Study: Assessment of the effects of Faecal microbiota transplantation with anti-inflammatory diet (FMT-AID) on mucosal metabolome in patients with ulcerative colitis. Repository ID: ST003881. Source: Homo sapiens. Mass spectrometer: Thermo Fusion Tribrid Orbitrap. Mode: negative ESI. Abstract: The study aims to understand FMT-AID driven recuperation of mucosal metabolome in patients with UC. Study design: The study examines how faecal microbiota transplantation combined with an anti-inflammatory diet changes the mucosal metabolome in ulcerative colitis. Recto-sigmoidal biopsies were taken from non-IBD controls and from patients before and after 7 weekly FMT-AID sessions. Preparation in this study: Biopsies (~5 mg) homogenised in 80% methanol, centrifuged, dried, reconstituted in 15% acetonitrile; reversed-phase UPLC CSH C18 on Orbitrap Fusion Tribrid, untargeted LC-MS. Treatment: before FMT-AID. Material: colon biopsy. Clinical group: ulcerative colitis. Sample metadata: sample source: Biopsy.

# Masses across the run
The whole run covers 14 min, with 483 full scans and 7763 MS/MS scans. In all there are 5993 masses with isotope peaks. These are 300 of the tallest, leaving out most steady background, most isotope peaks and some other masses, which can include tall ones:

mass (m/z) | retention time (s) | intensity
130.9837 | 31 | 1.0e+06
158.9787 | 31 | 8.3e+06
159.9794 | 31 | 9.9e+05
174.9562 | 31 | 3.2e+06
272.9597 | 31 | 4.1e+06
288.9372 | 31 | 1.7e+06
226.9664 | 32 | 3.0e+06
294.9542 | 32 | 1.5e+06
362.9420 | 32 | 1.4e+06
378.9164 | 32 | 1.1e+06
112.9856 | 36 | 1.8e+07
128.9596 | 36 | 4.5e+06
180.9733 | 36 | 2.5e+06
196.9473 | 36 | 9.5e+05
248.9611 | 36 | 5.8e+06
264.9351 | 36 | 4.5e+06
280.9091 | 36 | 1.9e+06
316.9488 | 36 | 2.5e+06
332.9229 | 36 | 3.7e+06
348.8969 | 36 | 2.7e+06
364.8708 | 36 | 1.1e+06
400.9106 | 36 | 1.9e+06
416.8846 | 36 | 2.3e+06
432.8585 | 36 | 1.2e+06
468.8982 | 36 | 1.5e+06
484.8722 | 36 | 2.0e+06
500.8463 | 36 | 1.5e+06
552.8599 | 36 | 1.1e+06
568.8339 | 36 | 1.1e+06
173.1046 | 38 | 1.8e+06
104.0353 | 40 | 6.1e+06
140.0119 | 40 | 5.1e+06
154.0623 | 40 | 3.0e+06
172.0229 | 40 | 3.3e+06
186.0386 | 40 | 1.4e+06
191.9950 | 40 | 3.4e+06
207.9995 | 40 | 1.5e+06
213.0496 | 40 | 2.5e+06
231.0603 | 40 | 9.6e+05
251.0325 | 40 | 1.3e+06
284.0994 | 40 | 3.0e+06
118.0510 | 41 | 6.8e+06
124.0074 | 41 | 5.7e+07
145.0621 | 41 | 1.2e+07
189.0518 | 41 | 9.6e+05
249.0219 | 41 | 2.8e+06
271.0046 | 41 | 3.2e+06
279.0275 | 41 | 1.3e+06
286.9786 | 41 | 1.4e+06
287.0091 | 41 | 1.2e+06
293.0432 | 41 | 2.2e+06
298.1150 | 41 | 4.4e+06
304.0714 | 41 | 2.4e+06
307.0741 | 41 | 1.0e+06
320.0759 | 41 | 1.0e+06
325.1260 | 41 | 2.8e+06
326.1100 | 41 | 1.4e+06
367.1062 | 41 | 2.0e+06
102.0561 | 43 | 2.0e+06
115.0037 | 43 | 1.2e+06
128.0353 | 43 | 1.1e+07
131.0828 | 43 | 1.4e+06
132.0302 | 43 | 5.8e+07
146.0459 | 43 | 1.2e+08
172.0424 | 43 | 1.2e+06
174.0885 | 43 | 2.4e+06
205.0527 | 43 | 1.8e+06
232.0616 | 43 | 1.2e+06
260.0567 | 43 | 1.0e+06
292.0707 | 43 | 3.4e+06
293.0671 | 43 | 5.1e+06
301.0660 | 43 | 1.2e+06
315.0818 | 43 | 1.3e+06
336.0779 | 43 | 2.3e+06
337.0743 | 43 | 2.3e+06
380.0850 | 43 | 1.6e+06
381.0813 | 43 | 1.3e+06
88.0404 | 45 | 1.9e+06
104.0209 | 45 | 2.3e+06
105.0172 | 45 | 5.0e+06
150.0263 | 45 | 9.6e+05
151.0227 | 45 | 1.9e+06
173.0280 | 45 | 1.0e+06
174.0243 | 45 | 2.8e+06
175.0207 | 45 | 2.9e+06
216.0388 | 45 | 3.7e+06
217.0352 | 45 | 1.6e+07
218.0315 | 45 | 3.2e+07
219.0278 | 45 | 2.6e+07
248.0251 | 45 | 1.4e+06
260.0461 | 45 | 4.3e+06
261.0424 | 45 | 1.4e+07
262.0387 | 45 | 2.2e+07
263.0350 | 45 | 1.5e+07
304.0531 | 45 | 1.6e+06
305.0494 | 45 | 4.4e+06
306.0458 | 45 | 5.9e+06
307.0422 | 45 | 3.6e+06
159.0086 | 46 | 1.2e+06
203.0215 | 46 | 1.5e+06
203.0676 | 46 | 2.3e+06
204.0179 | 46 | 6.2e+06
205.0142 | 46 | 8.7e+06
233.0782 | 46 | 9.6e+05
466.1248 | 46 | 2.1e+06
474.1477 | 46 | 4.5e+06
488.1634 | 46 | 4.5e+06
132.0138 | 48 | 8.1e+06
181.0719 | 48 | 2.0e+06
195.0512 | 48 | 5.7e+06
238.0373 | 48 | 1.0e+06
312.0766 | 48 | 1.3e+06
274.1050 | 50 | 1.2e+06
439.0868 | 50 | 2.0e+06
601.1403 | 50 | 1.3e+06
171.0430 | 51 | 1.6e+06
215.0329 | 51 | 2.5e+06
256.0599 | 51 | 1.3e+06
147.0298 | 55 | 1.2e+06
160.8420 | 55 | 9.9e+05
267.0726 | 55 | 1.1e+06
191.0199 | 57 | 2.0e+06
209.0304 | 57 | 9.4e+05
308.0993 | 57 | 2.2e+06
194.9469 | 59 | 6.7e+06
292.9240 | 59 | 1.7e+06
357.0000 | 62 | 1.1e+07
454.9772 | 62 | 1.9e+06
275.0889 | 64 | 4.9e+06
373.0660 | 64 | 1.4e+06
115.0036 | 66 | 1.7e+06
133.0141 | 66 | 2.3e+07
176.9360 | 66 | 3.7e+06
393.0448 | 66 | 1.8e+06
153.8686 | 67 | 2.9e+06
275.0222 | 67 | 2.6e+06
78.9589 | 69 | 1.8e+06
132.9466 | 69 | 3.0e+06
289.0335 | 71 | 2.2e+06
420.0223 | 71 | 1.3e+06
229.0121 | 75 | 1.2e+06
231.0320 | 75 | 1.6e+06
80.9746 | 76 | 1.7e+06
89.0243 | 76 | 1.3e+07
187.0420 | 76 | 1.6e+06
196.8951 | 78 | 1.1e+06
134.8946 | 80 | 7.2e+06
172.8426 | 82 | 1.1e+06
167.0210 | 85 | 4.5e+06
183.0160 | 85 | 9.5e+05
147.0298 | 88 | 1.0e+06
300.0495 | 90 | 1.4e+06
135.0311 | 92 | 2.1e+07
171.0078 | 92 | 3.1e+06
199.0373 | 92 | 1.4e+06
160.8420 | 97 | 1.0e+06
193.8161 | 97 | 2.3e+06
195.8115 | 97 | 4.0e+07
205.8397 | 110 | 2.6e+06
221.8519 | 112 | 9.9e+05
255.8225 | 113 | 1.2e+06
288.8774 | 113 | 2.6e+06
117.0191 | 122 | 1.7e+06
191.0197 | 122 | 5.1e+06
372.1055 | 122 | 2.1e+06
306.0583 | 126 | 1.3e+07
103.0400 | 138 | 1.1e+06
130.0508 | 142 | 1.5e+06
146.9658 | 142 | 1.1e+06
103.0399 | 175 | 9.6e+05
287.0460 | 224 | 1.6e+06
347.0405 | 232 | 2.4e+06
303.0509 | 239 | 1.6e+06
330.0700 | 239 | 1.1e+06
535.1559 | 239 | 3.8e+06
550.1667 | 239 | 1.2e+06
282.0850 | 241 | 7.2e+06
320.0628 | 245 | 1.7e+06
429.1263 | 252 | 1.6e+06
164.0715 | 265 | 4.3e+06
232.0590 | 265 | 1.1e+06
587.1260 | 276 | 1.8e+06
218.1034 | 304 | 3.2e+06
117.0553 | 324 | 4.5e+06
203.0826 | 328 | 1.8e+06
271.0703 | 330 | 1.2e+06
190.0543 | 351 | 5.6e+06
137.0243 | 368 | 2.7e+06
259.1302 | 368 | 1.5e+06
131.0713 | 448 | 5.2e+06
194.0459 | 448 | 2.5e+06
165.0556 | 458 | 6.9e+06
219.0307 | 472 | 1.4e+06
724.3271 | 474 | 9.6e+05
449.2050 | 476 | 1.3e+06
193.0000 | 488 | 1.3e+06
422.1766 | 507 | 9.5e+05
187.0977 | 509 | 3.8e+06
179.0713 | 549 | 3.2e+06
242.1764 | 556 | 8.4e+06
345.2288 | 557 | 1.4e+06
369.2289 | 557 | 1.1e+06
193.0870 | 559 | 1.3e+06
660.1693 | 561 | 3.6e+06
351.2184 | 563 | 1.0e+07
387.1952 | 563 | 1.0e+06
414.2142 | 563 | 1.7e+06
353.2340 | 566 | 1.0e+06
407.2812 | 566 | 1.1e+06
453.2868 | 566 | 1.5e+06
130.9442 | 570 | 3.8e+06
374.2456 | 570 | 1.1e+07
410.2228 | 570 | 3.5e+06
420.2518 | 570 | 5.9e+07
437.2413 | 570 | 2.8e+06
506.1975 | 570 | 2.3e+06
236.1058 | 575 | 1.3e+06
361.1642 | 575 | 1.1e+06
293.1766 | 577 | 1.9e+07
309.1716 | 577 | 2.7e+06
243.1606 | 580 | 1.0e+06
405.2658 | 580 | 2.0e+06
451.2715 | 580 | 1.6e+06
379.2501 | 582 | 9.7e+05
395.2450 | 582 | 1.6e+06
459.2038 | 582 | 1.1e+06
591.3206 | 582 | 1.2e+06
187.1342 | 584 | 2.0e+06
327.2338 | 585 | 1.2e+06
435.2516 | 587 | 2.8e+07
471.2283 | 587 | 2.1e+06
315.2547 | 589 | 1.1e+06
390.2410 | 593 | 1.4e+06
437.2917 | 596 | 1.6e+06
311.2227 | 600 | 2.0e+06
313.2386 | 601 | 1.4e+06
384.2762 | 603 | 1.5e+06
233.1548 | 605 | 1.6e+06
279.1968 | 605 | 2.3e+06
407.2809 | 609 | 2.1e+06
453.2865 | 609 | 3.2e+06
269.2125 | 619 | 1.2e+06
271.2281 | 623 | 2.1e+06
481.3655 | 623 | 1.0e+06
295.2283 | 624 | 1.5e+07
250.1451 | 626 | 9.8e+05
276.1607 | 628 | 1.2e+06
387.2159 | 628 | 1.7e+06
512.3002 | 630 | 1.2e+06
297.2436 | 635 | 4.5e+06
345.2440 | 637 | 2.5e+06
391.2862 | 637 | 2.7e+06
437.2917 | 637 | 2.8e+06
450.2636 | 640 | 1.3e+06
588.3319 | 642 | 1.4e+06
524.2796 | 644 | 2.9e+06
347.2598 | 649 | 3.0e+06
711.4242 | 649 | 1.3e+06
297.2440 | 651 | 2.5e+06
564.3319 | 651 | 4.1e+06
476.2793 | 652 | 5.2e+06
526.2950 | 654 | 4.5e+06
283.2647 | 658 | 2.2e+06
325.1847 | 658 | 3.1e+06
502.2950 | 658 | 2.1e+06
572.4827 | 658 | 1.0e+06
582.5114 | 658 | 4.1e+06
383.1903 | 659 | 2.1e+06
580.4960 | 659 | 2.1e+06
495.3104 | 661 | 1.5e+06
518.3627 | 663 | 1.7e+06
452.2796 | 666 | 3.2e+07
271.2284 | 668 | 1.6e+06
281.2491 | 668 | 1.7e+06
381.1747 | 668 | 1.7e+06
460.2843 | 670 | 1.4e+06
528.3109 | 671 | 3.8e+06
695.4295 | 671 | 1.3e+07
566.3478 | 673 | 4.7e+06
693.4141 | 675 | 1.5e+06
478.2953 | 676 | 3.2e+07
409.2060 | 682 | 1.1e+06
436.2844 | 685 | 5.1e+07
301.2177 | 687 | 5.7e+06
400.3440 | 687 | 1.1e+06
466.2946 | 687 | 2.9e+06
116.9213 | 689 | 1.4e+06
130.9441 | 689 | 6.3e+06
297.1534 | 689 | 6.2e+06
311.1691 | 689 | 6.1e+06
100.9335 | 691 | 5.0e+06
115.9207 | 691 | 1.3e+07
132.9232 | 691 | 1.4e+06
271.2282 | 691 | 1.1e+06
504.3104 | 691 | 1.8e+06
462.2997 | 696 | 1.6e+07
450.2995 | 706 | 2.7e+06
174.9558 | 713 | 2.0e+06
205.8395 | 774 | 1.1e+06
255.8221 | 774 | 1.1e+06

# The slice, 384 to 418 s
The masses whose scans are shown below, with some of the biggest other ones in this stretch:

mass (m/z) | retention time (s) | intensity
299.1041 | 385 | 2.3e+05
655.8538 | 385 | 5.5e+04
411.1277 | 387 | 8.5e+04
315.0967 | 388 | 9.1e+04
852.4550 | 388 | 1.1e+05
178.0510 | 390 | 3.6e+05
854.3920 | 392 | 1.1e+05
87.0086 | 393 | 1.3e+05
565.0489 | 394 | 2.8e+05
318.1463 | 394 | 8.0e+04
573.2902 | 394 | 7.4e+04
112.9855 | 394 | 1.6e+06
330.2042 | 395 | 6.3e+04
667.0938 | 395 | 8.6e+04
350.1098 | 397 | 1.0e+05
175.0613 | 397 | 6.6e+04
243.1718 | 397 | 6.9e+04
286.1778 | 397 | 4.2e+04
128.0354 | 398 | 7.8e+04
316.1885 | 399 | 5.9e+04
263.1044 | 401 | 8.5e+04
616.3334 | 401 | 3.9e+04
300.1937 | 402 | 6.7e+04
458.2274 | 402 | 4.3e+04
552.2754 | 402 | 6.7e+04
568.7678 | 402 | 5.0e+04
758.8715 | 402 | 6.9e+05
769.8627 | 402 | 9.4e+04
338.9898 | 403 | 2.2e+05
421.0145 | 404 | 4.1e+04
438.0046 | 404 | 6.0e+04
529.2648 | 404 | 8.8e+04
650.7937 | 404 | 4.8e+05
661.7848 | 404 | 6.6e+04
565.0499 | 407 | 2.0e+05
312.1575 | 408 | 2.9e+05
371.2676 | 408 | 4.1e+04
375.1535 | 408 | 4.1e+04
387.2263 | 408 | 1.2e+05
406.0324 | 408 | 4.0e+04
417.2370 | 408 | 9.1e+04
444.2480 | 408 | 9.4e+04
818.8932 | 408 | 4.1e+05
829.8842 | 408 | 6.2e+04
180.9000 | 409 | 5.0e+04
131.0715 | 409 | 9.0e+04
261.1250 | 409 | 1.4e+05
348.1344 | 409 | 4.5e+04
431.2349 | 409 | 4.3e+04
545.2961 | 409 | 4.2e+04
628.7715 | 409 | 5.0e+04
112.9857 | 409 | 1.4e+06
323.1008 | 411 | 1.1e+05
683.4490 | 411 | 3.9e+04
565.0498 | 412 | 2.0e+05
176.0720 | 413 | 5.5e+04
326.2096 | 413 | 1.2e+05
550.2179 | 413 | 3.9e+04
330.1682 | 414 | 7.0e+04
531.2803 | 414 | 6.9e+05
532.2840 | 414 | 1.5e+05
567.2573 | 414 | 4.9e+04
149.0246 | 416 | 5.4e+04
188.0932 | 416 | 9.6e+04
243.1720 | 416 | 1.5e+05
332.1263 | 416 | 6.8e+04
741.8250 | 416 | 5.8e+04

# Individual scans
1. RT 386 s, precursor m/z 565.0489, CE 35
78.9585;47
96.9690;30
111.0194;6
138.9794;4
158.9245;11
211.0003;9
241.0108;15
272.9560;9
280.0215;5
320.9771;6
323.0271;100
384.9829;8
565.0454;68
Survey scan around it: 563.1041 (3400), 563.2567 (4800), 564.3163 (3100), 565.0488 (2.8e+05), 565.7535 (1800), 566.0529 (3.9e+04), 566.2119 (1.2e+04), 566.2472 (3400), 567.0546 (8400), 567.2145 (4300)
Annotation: Level 2: Uridine diphosphate glucose | C15H24N2O17P2 | [M-H]- | P(=O)(O)(OCC1OC(n2ccc(O)nc2=O)C(O)C1O)OP(=O)(O)OC1OC(CO)C(O)C(O)C1O Stereochemistry is not determined.
Peak assignments: 78.9585: O3P-; 96.9690: H2O4P-; 111.0194: C4H3N2O2-; 138.9794: C2H4O5P-; 211.0003: C5H8O7P-; 241.0108: C6H10O8P-; 280.0215: C8H11NO8P-; 320.9771: C6H11O11P2-; 323.0271: C9H12N2O9P-; 384.9829: C9H11N2O11P2-; 565.0454: precursor

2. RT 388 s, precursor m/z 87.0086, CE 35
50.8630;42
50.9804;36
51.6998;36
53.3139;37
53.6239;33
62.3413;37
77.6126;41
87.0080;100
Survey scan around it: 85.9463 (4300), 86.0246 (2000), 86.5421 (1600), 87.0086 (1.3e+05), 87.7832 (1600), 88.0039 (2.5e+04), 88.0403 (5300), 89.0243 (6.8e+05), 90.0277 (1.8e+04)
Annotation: Best ion formula, uncertain: C3H3O3-. May be an in-source fragment. Some main peaks are unassigned, so the spectrum may be mixed.

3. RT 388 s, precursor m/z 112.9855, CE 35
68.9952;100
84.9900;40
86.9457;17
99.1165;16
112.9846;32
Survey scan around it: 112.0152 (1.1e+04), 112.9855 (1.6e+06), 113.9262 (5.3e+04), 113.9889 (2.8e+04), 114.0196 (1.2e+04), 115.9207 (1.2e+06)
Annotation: Ion C2F3O2-, likely [M-H]- of C2HF3O2; structure open. Likely class: Carboxylic acids and derivatives.
Candidates for C2HF3O2 [M-H]-, with the chance of each: Trifluoroacetic acid, O=C(O)C(F)(F)F (0.43); 2,2-difluoro-2-hydroxyacetyl fluoride, O=C(F)C(O)(F)F (0.15); something else (0.42)
Peak assignments: 68.9952: CF3- (loss of CO2); 84.9900: CF3O- (loss of CO); 112.9846: precursor

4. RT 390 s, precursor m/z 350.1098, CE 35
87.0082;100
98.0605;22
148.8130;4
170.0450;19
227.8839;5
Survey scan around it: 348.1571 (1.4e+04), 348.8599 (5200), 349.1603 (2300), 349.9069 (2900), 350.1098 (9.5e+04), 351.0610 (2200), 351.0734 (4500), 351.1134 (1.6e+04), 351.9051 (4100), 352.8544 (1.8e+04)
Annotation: Ion C13H20NO10-, likely [M-H]- of C13H21NO10; structure open.
Candidates for C13H21NO10 [M-H]-, with the chance of each: N-Acetyl-9-O-acetylneuraminic acid, CC(=O)NC1C(O)CC(O)(C(=O)O)OC1C(O)C(O)COC(C)=O (0.49); 7-O-Acetyl-N-acetylneuraminic acid, CC(=O)NC1C(O)CC(O)(C(=O)O)OC1C(OC(C)=O)C(O)CO (0.11); CC(=O)NC1C(OC(C)=O)CC(O)(C(=O)O)OC1C(O)C(O)CO (0.06); CC(=O)NC1C(O)CC(O)(C(=O)O)OC1C(O)C(CO)OC(C)=O (0.04); something else (0.30)
Peak assignments: 87.0082: C3H3O3-; 98.0605: C5H8NO-; 170.0450: C7H8NO4-

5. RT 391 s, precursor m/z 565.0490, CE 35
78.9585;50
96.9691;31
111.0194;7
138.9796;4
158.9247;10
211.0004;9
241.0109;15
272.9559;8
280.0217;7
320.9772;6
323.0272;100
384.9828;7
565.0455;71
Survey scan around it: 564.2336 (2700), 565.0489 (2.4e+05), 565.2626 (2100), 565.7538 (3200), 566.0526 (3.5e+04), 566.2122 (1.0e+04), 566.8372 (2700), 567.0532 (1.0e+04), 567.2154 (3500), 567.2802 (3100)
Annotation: [M-H]- of Uridine diphosphate glucose (C15H24N2O17P2); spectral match. O=c1nc(O)ccn1C1OC(COP(=O)(O)OP(=O)(O)OC2OC(CO)C(O)C(O)C2O)C(O)C1O No standard was run, so an isomer is possible.
Peak assignments: 78.9585: O3P-; 96.9691: H2O4P-; 111.0194: C4H3N2O2-; 138.9796: C2H4O5P-; 211.0004: C5H8O7P-; 241.0109: C6H10O8P-; 280.0217: C8H11NO8P-; 320.9772: C6H11O11P2-; 384.9828: C9H11N2O11P2-; 565.0455: precursor

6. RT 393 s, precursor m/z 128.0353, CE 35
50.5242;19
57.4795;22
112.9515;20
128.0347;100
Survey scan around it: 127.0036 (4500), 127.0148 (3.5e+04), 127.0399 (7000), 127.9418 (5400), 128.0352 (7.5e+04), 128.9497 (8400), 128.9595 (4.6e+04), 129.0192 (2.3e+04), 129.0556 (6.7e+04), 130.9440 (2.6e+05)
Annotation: Best ion formula, uncertain: C5H6NO3-. This scan alone may not settle the call.

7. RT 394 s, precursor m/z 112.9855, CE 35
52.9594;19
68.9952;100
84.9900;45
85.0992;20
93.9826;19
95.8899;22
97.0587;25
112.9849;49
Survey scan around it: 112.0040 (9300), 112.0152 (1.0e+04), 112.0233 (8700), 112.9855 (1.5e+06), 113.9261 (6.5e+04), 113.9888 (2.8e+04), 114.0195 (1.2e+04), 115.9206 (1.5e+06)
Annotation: Ion C2F3O2-, likely [M-H]- of C2HF3O2; structure open. Likely class: Carboxylic acids and derivatives.
Candidates for C2HF3O2 [M-H]-, with the chance of each: Trifluoroacetic acid, O=C(O)C(F)(F)F (0.50); 2,2-difluoro-2-hydroxyacetyl fluoride, O=C(F)C(O)(F)F (0.16); fluoro 2,2-difluoroacetate, O=C(OF)C(F)F (0.04); something else (0.30)
Peak assignments: 68.9952: CF3- (loss of CO2); 84.9900: CF3O- (loss of CO); 112.9849: precursor

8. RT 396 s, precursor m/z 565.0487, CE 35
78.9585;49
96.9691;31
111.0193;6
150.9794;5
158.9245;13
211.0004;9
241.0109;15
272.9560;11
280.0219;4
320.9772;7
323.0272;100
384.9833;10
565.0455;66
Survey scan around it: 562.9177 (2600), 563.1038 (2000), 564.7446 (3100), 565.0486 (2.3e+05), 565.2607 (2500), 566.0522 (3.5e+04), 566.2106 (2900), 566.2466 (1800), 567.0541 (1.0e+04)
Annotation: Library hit: Uridine diphosphate glucose; C15H24N2O17P2; [M-H]-; O=c1nc(O)ccn1C1OC(COP(=O)(O)OP(=O)(O)OC2OC(CO)C(O)C(O)C2O)C(O)C1O. A positional isomer or stereoisomer could give the same spectrum.
Peak assignments: 78.9585: O3P-; 96.9691: H2O4P-; 111.0193: C4H3N2O2-; 150.9794: C3H4O5P-; 211.0004: C5H8O7P-; 241.0109: C6H10O8P-; 280.0219: C8H11NO8P-; 320.9772: C6H11O11P2-; 384.9833: C9H11N2O11P2-; 565.0455: precursor

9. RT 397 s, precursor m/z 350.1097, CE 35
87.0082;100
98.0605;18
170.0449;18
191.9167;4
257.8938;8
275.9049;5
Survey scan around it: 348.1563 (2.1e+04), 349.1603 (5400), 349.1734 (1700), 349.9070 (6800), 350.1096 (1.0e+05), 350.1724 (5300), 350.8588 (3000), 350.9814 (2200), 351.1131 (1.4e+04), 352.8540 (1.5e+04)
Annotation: Ion C13H20NO10-, likely [M-H]- of C13H21NO10; structure open.
Candidates for C13H21NO10 [M-H]-, with the chance of each: N-Acetyl-9-O-acetylneuraminic acid, CC(=O)NC1C(O)CC(O)(C(=O)O)OC1C(O)C(O)COC(C)=O (0.49); 7-O-Acetyl-N-acetylneuraminic acid, CC(=O)NC1C(O)CC(O)(C(=O)O)OC1C(OC(C)=O)C(O)CO (0.11); CC(=O)NC1C(OC(C)=O)CC(O)(C(=O)O)OC1C(O)C(O)CO (0.06); CC(=O)NC1C(O)CC(O)(C(=O)O)OC1C(O)C(CO)OC(C)=O (0.04); something else (0.30)
Peak assignments: 87.0082: C3H3O3-; 98.0605: C5H8NO-; 170.0449: C7H8NO4-

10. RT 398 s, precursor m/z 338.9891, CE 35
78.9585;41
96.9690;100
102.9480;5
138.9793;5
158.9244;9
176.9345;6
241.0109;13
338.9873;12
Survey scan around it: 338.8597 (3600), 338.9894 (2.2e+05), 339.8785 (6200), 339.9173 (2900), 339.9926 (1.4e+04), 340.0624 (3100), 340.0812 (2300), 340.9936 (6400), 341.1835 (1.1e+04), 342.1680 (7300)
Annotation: Ion C6H13O12P2-, likely [M-H]- of C6H14O12P2; structure open.
Peak assignments: 78.9585: O3P-; 96.9690: H2O4P-; 138.9793: C2H4O5P-; 241.0109: C6H10O8P- (loss of H3PO4); 338.9873: precursor

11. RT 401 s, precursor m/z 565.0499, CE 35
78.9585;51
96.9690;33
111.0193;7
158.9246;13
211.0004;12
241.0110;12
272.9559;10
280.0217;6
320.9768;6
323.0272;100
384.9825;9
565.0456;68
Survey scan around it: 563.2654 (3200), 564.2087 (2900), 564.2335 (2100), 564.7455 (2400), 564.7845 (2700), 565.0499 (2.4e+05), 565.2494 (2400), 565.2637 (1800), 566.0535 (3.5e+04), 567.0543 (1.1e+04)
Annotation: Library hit: Uridine diphosphate glucose; C15H24N2O17P2; [M-H]-; O=c1nc(O)ccn1C1OC(COP(=O)(O)OP(=O)(O)OC2OC(CO)C(O)C(O)C2O)C(O)C1O. Isomers are not excluded.
Peak assignments: 78.9585: O3P-; 96.9690: H2O4P-; 111.0193: C4H3N2O2-; 211.0004: C5H8O7P-; 241.0110: C6H10O8P-; 280.0217: C8H11NO8P-; 320.9768: C6H11O11P2-; 384.9825: C9H11N2O11P2-; 565.0456: precursor

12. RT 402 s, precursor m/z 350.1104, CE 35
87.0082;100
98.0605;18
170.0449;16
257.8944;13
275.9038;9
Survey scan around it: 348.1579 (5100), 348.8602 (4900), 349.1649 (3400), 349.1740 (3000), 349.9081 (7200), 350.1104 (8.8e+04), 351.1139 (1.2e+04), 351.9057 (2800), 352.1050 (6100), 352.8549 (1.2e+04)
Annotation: Ion C13H20NO10-, likely [M-H]- of C13H21NO10; structure open.
Candidates for C13H21NO10 [M-H]-, with the chance of each: N-Acetyl-9-O-acetylneuraminic acid, CC(=O)NC1C(O)CC(O)(C(=O)O)OC1C(O)C(O)COC(C)=O (0.49); 7-O-Acetyl-N-acetylneuraminic acid, CC(=O)NC1C(O)CC(O)(C(=O)O)OC1C(OC(C)=O)C(O)CO (0.11); CC(=O)NC1C(OC(C)=O)CC(O)(C(=O)O)OC1C(O)C(O)CO (0.06); CC(=O)NC1C(O)CC(O)(C(=O)O)OC1C(O)C(CO)OC(C)=O (0.04); something else (0.30)
Peak assignments: 87.0082: C3H3O3-; 98.0605: C5H8NO-; 170.0449: C7H8NO4-

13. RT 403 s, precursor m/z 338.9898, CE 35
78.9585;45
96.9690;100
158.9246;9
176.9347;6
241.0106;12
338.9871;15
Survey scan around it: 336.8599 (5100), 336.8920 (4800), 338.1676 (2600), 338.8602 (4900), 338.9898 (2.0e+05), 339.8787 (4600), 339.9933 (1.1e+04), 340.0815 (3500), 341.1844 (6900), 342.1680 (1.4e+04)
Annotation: Ion C6H13O12P2-, likely [M-H]- of C6H14O12P2; structure open. Likely class: Organooxygen compounds.
Peak assignments: 78.9585: O3P-; 96.9690: H2O4P-; 241.0106: C6H10O8P- (loss of H3PO4); 338.9871: precursor

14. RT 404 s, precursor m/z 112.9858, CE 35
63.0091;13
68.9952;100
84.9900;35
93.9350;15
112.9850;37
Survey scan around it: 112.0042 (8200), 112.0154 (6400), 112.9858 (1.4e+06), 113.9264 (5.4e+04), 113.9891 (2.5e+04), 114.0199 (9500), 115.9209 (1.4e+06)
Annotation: Ion C2F3O2-, likely [M-H]- of C2HF3O2; structure open.
Candidates for C2HF3O2 [M-H]-, with the chance of each: Trifluoroacetic acid, O=C(O)C(F)(F)F (0.41); 2,2-difluoro-2-hydroxyacetyl fluoride, O=C(F)C(O)(F)F (0.24); something else (0.35)
Peak assignments: 68.9952: CF3- (loss of CO2); 84.9900: CF3O- (loss of CO); 112.9850: precursor

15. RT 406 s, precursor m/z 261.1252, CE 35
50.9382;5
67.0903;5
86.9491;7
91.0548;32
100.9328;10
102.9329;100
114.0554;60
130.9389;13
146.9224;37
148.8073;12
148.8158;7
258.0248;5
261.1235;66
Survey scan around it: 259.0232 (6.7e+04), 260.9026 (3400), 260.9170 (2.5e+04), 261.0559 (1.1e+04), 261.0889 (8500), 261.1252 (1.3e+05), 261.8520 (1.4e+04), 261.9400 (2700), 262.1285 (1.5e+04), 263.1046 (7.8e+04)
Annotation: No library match. No confident formula.

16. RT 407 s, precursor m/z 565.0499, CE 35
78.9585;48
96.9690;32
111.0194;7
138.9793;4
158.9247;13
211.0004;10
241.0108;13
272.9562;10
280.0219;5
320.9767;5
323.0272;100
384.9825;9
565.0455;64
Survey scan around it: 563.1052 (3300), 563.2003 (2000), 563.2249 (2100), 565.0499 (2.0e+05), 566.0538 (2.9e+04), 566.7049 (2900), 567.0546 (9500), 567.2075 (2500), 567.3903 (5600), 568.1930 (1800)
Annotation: [M-H]-, C15H24N2O17P2, Oc1ccn(C2OC(COP(=O)(O)OP(=O)(O)OC3OC(CO)C(O)C(O)C3O)C(O)C2O)c(=O)n1, Uridine diphosphate glucose [level 2] Isomers are not excluded.
Peak assignments: 78.9585: O3P-; 96.9690: H2O4P-; 111.0194: C4H3N2O2-; 138.9793: C2H4O5P-; 211.0004: C5H8O7P-; 241.0108: C6H10O8P-; 280.0219: C8H11NO8P-; 320.9767: C6H11O11P2-; 384.9825: C9H11N2O11P2-; 565.0455: precursor

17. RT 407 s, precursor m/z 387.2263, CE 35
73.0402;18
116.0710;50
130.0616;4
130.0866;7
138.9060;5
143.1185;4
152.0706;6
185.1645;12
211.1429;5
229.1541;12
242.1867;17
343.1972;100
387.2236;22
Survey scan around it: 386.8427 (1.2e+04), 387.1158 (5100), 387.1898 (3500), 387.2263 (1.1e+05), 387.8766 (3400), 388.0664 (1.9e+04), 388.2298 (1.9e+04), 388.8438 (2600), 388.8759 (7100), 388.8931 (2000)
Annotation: Ion C17H31N4O6-, likely [M-H]- of C17H32N4O6; structure open.
Peak assignments: 73.0402: C2H5N2O-; 116.0710: C5H10NO2-; 130.0616: C4H8N3O2-; 130.0866: C6H12NO2-; 143.1185: C7H15N2O-; 152.0706: C8H10NO2-; 185.1645: C10H21N2O-; 229.1541: C11H21N2O3-; 242.1867: C12H24N3O2-; 343.1972: C15H27N4O5- (loss of C2H4O); 387.2236: precursor

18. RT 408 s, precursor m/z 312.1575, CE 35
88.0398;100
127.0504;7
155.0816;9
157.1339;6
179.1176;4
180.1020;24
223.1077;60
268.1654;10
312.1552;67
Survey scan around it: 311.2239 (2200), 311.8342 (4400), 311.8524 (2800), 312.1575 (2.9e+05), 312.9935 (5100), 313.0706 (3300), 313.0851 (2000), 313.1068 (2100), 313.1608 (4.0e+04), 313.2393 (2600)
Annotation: The ion is C14H22N3O5-.
Peak assignments: 88.0398: C3H6NO2-; 127.0504: C5H7N2O2-; 155.0816: C7H11N2O2-; 157.1339: C8H17N2O-; 179.1176: C10H15N2O-; 180.1020: C10H14NO2-; 223.1077: C11H15N2O3- (loss of C3H7NO2); 268.1654: C13H22N3O3- (loss of CO2); 312.1552: precursor

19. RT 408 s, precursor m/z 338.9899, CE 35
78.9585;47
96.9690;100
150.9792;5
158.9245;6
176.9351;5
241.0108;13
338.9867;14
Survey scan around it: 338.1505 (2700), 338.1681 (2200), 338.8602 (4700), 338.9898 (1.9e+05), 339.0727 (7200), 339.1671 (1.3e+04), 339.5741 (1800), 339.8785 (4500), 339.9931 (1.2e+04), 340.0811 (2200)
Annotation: Ion C6H13O12P2-, likely [M-H]- of C6H14O12P2; structure open. Likely class: Organooxygen compounds.
Peak assignments: 78.9585: O3P-; 96.9690: H2O4P-; 150.9792: C3H4O5P-; 241.0108: C6H10O8P- (loss of H3PO4); 338.9867: precursor

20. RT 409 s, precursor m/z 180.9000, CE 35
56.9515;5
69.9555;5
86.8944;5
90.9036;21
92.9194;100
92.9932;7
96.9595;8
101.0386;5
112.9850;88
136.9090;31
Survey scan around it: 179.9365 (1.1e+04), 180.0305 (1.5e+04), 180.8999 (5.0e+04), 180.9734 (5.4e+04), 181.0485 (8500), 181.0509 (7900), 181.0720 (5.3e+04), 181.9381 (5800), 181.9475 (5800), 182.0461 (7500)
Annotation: Reads as inorganic or metal-containing ion. The spectrum may be mixed.

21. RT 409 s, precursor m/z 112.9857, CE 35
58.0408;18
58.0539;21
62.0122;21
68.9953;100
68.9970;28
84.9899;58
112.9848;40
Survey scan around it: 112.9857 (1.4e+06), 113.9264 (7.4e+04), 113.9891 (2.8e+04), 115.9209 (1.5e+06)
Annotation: Ion C2F3O2-, likely [M-H]- of C2HF3O2; structure open.
Candidates for C2HF3O2 [M-H]-, with the chance of each: Trifluoroacetic acid, O=C(O)C(F)(F)F (0.46); 2,2-difluoro-2-hydroxyacetyl fluoride, O=C(F)C(O)(F)F (0.15); fluoro 2,2-difluoroacetate, O=C(OF)C(F)F (0.04); something else (0.35)
Peak assignments: 68.9953: CF3- (loss of CO2); 84.9899: CF3O- (loss of CO); 112.9848: precursor

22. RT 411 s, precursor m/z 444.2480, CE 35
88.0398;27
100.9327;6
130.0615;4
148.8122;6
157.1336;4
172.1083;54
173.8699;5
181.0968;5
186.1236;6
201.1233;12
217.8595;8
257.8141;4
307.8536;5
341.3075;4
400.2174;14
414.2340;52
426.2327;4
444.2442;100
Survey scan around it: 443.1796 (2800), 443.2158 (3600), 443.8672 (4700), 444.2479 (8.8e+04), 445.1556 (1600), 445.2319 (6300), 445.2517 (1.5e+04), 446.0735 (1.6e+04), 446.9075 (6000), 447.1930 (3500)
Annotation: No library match. No confident formula. Neutral losses: CH2O to 414.2340.

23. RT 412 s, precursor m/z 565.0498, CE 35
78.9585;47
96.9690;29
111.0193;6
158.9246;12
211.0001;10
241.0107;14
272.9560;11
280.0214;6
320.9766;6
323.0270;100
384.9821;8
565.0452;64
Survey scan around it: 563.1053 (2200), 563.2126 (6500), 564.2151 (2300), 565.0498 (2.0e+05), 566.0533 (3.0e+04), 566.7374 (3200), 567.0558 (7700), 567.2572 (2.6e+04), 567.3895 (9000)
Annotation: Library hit: Uridine diphosphate glucose; C15H24N2O17P2; [M-H]-; O=c1nc(O)ccn1C1OC(COP(=O)(O)OP(=O)(O)OC2OC(CO)C(O)C(O)C2O)C(O)C1O. Isomers are not excluded.
Peak assignments: 78.9585: O3P-; 96.9690: H2O4P-; 111.0193: C4H3N2O2-; 211.0001: C5H8O7P-; 241.0107: C6H10O8P-; 280.0214: C8H11NO8P-; 320.9766: C6H11O11P2-; 323.0270: C9H12N2O9P-; 384.9821: C9H11N2O11P2-; 565.0452: precursor

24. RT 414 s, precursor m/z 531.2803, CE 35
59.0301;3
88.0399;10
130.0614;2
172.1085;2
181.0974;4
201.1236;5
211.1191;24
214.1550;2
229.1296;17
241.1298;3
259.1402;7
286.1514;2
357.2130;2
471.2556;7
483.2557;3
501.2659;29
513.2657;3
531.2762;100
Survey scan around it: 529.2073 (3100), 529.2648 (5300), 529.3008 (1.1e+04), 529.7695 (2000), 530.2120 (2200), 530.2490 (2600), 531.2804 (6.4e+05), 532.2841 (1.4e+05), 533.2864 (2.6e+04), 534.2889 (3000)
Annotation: The ion is C22H39N6O9-.
Peak assignments: 88.0399: C3H6NO2-; 130.0614: C4H8N3O2-; 172.1085: C7H14N3O2-; 181.0974: C9H13N2O2-; 201.1236: C9H17N2O3-; 211.1191: C9H15N4O2-; 214.1550: C10H20N3O2-; 229.1296: C9H17N4O3-; 241.1298: C10H17N4O3-; 259.1402: C10H19N4O4-; 286.1514: C11H20N5O4-; 357.2130: C16H29N4O5-; 471.2556: C20H35N6O7- (loss of C2H4O2); 483.2557: C21H35N6O7- (loss of CH4O2); 501.2659: C21H37N6O8- (loss of CH2O); 513.2657: C22H37N6O8- (loss of H2O); 531.2762: precursor

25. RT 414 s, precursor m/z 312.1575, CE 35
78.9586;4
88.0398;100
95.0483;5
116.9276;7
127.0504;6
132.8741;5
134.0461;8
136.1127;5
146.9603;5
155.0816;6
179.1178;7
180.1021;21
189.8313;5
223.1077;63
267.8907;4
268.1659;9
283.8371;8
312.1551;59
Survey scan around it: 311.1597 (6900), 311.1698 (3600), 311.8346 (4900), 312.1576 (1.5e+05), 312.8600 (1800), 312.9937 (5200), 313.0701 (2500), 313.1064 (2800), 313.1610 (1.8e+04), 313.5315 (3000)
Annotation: The ion is C14H22N3O5-.
Peak assignments: 88.0398: C3H6NO2-; 127.0504: C5H7N2O2-; 134.0461: C4H8NO4-; 136.1127: C9H14N-; 155.0816: C7H11N2O2-; 179.1178: C10H15N2O-; 180.1021: C10H14NO2-; 223.1077: C11H15N2O3- (loss of C3H7NO2); 268.1659: C13H22N3O3- (loss of CO2); 312.1551: precursor

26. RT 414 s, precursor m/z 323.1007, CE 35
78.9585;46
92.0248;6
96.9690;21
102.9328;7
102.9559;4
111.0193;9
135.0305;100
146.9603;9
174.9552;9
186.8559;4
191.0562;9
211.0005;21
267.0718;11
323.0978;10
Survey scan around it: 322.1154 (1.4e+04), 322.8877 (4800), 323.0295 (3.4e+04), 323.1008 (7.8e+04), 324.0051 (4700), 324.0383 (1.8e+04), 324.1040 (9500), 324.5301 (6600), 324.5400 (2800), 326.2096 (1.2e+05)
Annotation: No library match. No confident formula.

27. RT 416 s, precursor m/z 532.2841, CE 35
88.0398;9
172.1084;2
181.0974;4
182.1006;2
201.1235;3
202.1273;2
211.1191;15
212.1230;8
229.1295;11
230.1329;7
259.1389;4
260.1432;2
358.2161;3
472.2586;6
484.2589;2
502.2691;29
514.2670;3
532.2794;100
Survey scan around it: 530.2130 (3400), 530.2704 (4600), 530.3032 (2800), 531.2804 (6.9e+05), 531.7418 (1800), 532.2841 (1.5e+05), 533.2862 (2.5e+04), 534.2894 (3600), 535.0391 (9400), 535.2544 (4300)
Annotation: Ion C22H39N6O9-, likely [M-H]- of C22H40N6O9; structure open. What was isolated is the M+1 isotope of that ion.

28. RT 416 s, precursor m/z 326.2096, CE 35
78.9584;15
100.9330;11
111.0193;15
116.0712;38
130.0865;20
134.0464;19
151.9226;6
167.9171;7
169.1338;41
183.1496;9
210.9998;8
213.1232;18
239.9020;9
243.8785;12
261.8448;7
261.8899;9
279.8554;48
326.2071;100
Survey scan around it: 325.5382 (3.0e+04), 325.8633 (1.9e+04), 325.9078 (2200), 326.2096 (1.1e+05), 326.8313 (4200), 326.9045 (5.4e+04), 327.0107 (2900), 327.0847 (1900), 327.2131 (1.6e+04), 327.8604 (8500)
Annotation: Ion C16H28N3O4-, likely [M-H]- of C16H29N3O4; structure open.

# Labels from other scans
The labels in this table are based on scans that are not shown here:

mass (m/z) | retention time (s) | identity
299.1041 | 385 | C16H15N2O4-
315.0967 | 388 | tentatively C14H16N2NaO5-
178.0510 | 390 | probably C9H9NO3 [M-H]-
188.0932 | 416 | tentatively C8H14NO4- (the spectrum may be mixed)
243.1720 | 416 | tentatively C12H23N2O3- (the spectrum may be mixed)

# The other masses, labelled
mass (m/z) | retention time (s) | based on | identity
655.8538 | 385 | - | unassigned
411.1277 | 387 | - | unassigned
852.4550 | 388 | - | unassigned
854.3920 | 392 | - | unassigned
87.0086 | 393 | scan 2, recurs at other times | tentatively C3H3O3- (the spectrum may be mixed) (perhaps background, or a peak's tail)
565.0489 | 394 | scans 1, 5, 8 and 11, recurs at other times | putatively Uridine diphosphate glucose or an isomer, C15H24N2O17P2 [M-H]- (perhaps background, or a peak's tail)
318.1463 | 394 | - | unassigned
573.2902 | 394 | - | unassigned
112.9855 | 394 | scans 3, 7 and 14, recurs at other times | probably C2HF3O2 [M-H]- (perhaps background, or a peak's tail)
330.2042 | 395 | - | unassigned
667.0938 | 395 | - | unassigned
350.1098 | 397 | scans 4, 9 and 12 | probably C13H21NO10 [M-H]-
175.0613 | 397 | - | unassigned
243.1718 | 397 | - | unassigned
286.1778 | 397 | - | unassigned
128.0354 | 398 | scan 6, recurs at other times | tentatively C5H6NO3- (perhaps background, or a peak's tail)
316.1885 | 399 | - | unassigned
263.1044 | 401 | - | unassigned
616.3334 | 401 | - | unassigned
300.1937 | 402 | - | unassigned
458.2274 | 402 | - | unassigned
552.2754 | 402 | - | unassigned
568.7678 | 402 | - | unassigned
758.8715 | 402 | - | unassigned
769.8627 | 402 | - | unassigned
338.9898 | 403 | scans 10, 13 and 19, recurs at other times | probably C6H14O12P2 [M-H]- (perhaps background, or a peak's tail)
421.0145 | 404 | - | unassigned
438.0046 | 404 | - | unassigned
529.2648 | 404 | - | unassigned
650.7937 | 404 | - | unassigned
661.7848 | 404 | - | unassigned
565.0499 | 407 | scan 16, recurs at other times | putatively Uridine diphosphate glucose or an isomer, C15H24N2O17P2 [M-H]- (perhaps background, or a peak's tail)
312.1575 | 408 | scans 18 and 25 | C14H22N3O5-, which with 348.1344 and 375.1535 fits [M-H]- of C14H23N3O5
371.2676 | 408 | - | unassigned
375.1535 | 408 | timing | probably [M+NO3]- of the molecule that gives 312.1575 (C14H23N3O5)
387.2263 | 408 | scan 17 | probably C17H32N4O6 [M-H]-
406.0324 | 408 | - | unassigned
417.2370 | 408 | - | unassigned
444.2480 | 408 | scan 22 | unassigned
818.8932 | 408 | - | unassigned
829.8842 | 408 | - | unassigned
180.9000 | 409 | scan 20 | probably an inorganic or metal-containing ion
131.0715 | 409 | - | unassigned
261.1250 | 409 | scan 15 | unassigned
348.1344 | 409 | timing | probably [M+Cl]- of the molecule that gives 312.1575 (C14H23N3O5)
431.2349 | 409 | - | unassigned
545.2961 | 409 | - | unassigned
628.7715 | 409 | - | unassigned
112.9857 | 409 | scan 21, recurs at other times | probably C2HF3O2 [M-H]- (perhaps background, or a peak's tail)
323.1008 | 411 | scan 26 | unassigned
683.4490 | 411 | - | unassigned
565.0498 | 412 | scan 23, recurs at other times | putatively Uridine diphosphate glucose or an isomer, C15H24N2O17P2 [M-H]- (perhaps background, or a peak's tail)
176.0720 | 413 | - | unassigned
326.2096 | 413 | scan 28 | probably C16H29N3O4 [M-H]-
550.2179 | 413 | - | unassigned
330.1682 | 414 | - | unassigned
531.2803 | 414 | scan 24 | C22H39N6O9-
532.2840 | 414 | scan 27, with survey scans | probably an isotope peak of 531.2803
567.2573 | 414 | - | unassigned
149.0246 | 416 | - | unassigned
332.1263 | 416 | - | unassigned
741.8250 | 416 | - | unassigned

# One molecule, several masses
- At 408 s, 3 masses probably come from one molecule, C14H23N3O5: 312.1575 [M-H]-, 348.1344 [M+Cl]- and 375.1535 [M+NO3]-.